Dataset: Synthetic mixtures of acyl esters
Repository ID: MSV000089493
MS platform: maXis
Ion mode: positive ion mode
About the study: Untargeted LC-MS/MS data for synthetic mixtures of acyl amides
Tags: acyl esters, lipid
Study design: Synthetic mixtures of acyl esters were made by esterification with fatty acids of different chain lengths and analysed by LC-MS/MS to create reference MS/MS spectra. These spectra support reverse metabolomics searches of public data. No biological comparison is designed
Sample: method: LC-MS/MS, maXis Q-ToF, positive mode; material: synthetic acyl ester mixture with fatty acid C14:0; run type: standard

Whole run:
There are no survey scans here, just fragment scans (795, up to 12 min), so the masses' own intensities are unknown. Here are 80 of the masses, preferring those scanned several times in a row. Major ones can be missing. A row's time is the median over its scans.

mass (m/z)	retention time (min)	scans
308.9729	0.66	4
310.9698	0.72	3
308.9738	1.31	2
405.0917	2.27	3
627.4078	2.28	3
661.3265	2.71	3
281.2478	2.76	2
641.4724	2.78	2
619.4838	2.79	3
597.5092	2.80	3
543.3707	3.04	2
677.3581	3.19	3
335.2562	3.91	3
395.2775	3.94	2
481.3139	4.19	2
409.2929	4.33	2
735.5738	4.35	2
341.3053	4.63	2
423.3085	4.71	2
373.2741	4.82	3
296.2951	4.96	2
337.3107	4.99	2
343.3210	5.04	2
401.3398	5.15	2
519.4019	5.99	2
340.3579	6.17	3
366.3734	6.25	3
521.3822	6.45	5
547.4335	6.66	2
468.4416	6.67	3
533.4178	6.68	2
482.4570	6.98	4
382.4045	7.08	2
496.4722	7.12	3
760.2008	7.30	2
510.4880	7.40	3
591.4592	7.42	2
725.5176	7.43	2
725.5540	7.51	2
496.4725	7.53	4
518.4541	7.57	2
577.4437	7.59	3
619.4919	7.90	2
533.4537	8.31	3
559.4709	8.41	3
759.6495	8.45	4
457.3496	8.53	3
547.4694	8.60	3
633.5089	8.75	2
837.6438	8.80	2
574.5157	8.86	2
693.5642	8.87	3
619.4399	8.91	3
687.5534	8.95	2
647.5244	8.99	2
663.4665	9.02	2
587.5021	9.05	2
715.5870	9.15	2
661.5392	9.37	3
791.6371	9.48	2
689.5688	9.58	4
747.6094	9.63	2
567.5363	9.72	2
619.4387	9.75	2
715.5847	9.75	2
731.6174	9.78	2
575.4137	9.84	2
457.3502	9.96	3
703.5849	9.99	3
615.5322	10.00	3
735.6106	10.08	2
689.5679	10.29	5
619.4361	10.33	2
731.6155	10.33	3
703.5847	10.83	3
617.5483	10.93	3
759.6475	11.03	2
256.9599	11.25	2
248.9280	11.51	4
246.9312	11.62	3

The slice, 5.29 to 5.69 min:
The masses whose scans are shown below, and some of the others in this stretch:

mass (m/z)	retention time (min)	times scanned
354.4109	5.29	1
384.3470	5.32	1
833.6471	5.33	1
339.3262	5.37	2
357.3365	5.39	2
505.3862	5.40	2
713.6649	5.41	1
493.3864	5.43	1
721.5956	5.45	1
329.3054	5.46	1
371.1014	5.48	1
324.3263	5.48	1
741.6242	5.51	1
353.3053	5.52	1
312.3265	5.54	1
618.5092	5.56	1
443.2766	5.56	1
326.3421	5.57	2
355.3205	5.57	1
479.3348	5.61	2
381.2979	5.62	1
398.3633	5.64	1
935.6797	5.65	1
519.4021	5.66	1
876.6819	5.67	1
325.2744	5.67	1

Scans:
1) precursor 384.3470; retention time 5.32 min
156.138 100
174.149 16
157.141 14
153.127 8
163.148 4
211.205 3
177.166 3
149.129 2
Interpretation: Ion formula C23H46NO3+; adduct and structure open. Likely class: Fatty Acyls. This scan alone may not settle the call.
Assigned peaks:
  174.149 C9H20NO2+
  156.138 C9H18NO+
  153.127 C10H17O+

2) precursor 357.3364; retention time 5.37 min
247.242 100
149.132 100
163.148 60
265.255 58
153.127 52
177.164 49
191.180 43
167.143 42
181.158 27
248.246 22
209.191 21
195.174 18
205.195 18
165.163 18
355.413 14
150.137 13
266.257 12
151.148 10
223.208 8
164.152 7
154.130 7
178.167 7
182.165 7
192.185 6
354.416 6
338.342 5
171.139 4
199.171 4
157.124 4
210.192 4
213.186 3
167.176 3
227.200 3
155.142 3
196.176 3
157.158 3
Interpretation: C22H45O3+; most likely C22H44O3 as [M+H]+. No structure assigned. Likely class: Fatty Acyls.
Assigned peaks:
  195.174 C13H23O+
  191.180 C14H23+
  181.158 C12H21O+
  177.164 C13H21+
  167.143 C11H19O+
  165.163 C12H21+
  163.148 C12H19+
  153.127 C10H17O+
  151.148 C11H19+
  149.132 C11H17+

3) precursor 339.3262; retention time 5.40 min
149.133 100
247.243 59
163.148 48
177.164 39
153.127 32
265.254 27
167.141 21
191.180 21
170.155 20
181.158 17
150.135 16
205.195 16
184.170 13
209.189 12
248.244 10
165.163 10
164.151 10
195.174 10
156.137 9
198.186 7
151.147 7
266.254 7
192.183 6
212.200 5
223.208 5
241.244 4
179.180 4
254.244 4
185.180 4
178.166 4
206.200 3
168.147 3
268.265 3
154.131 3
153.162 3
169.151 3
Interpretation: Comes out with scan 2, and together they fit one molecule, C22H44O3, as [M+H]+ there and [M+H-H2O]+ here. So this ion is probably C22H43O2+.
Assigned peaks:
  209.189 C14H25O+
  195.174 C13H23O+
  181.158 C12H21O+
  179.180 C13H23+
  177.164 C13H21+
  163.148 C12H19+
  153.127 C10H17O+
  149.133 C11H17+

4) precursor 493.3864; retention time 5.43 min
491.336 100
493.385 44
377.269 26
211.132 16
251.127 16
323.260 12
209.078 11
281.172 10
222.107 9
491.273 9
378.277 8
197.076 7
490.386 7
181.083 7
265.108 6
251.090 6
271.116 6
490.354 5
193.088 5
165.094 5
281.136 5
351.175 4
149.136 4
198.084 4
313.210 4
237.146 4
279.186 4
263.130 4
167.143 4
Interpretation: Best ion formula, uncertain: C28H54NaO5+. Another ion of the same compound would help confirm this.

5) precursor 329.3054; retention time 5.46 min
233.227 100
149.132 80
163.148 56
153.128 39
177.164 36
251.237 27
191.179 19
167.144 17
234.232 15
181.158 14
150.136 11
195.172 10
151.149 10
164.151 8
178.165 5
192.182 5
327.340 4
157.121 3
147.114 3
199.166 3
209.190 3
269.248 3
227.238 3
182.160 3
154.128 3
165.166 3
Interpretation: C20H41O3+; most likely C20H40O3 as [M+H]+. No structure assigned. Likely class: Fatty Acyls.
Assigned peaks:
  251.237 C17H31O+
  233.227 C17H29+
  177.164 C13H21+
  167.144 C11H19O+
  163.148 C12H19+
  153.128 C10H17O+
  149.132 C11H17+

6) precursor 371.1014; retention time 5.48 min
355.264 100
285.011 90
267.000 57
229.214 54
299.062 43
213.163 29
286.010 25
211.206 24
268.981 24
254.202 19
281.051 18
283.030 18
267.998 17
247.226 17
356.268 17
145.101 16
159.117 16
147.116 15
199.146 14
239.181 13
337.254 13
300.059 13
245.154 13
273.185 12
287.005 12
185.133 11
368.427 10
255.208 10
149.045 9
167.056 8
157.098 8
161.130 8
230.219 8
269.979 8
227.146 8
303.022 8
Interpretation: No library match. No confident formula. Low-mass fragments fit 167.056 C6H7N4O2+, 149.045 C6H5N4O+, 147.116 C11H15+, 145.101 C11H13+.

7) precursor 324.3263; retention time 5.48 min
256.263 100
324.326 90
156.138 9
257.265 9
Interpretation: Ion formula C21H42NO+; adduct and structure open.
Assigned peaks:
  324.326 C21H42NO+ precursor
  256.263 C16H34NO+
  156.138 C9H18NO+
Ranked candidates for C21H41NO [M+H]+:
  43% N-cyclopentylhexadecanamide, CCCCCCCCCCCCCCCC(=O)NC1CCCC1
  57% something else

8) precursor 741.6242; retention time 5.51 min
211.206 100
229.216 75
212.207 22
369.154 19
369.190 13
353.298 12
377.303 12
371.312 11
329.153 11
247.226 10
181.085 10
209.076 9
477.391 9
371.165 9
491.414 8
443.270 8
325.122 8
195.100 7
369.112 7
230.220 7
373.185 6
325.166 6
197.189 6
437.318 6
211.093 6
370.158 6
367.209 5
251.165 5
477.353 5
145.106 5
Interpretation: Best ion formula, uncertain: C44H85O8+.
Assigned peaks:
  251.165 C15H23O3+
  229.216 C14H29O2+
  211.206 C14H27O+
  197.189 C13H25O+
  181.085 C10H13O3+

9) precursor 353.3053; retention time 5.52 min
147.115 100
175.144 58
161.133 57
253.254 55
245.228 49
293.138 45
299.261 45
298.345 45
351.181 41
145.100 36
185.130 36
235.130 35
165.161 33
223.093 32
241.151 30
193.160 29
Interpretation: Best ion formula, uncertain: C22H41O3+. Another ion of the same compound would help confirm this. Much of the strong signal is not assigned to this ion.

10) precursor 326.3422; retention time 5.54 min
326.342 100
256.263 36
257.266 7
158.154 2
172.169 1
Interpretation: C21H44NO+; most likely C21H43NO as [M+H]+. No structure assigned. Likely class: Fatty Acyls.
Assigned peaks:
  326.342 C21H44NO+ precursor
  256.263 C16H34NO+
  158.154 C9H20NO+
Ranked candidates for C21H43NO [M+H]+:
  16% amylamine-C16:0, CCCCCCCCCCCCCCCC(=O)NCCCCC
  10% N-(3-methylbutyl)hexadecanamide, CCCCCCCCCCCCCCCC(=O)NCCC(C)C
  6% CCCCCCCCCCCCCCCC(=O)NCC(C)CC (in silico)
  68% something else

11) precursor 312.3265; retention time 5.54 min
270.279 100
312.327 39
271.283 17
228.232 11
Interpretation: C20H42NO+; most likely C20H41NO as [M+H]+. No structure assigned.
Assigned peaks:
  312.327 C20H42NO+ precursor
  270.279 C17H36NO+
  228.232 C14H30NO+
Ranked candidates for C20H41NO [M+H]+:
  6% N-propylheptadecanamide, CCCCCCCCCCCCCCCCC(=O)NCCC
  4% N-propan-2-ylheptadecanamide, CCCCCCCCCCCCCCCCC(=O)NC(C)C
  90% something else

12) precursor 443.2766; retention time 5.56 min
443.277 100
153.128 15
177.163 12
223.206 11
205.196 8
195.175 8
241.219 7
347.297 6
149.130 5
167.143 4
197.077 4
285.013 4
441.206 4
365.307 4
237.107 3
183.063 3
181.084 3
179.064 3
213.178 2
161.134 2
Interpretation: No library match. No confident formula. Low-mass fragments fit 167.143 C11H19O+, 153.128 C10H17O+.

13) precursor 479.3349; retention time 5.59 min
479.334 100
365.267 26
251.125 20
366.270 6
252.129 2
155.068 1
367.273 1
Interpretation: C26H48NaO6+; most likely C26H48O6 as [M+Na]+. No structure assigned.
Assigned peaks:
  479.334 C26H48NaO6+ precursor
  365.267 C20H38NaO4+
  251.125 C12H20NaO4+
  155.068 C6H12NaO3+

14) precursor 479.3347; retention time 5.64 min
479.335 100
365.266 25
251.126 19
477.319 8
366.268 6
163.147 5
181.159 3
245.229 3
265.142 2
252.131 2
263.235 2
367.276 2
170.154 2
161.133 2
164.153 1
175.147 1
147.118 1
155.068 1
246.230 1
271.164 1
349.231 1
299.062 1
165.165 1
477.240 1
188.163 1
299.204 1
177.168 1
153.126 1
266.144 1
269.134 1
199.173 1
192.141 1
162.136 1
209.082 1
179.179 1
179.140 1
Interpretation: C26H48NaO6+; most likely C26H48O6 as [M+Na]+. No structure assigned.
Assigned peaks:
  479.335 C26H48NaO6+ precursor
  365.266 C20H38NaO4+
  265.142 C13H22NaO4+
  263.235 C16H32NaO+
  251.126 C12H20NaO4+
  181.159 C12H21O+
  161.133 C12H17+

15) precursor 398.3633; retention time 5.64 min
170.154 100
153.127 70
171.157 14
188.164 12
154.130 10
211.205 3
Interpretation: Ion formula C24H48NO3+; adduct and structure open. Likely class: Fatty Acyls.
Assigned peaks:
  188.164 C10H22NO2+
  170.154 C10H20NO+
  153.127 C10H17O+
Ranked candidates for C24H47NO3 [M+H]+:
  6% CCCCCCCCCCCCCC(=O)OC(CCCCCCC)CC(N)=O (in silico)
  94% something else

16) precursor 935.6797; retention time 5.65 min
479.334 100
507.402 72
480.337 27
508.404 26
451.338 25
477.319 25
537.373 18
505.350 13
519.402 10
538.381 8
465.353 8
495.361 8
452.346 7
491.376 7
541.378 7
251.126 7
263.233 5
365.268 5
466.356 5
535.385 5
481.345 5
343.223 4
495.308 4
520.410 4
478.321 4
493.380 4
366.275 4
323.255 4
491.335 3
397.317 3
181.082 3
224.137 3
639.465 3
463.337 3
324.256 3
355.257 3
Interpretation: Elutes with scan 13, and together they fit one molecule, C26H48O6, as [M+Na]+ there and [2M+Na]+ here. So this ion is probably C52H96NaO12+.
Assigned peaks:
  535.385 C28H55O9+
  519.402 C30H56NaO5+
  507.402 C29H56NaO5+
  505.350 C28H50NaO6+
  495.361 C36H47O+
  479.334 C26H48NaO6+
  477.319 C26H46NaO6+
  451.338 C25H48NaO5+
  365.268 C22H37O4+
  251.126 C12H20NaO4+

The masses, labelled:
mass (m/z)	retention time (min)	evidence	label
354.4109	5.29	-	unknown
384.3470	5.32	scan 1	probably C23H46NO3+
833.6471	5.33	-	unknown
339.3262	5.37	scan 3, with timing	probably [M+H-H2O]+ of the molecule that gives 357.3365 (C22H44O3)
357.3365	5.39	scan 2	probably C22H44O3 [M+H]+
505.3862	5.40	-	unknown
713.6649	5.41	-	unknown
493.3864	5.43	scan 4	tentatively C28H54NaO5+
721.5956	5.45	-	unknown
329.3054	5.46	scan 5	probably C20H40O3 [M+H]+
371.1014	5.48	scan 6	unknown
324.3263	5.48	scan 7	C21H42NO+
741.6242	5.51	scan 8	tentatively C44H85O8+
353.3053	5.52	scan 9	tentatively C22H41O3+ (the spectrum may be mixed)
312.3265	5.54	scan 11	probably C20H41NO [M+H]+
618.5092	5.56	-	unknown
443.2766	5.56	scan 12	unknown
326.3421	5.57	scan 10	probably C21H43NO [M+H]+
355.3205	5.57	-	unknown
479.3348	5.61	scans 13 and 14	probably C26H48O6 [M+Na]+
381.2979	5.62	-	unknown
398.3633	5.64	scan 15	C24H48NO3+
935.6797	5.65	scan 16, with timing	probably [2M+Na]+ of the molecule that gives 479.3348 (C26H48O6)
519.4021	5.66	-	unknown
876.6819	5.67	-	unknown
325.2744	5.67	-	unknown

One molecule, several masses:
- At 5.39 min, 2 masses probably come from one molecule, C22H44O3: 357.3365 [M+H]+ and 339.3262 [M+H-H2O]+.
- At 5.61 min, 2 masses probably come from one molecule, C26H48O6: 479.3348 [M+Na]+ and 935.6797 [2M+Na]+.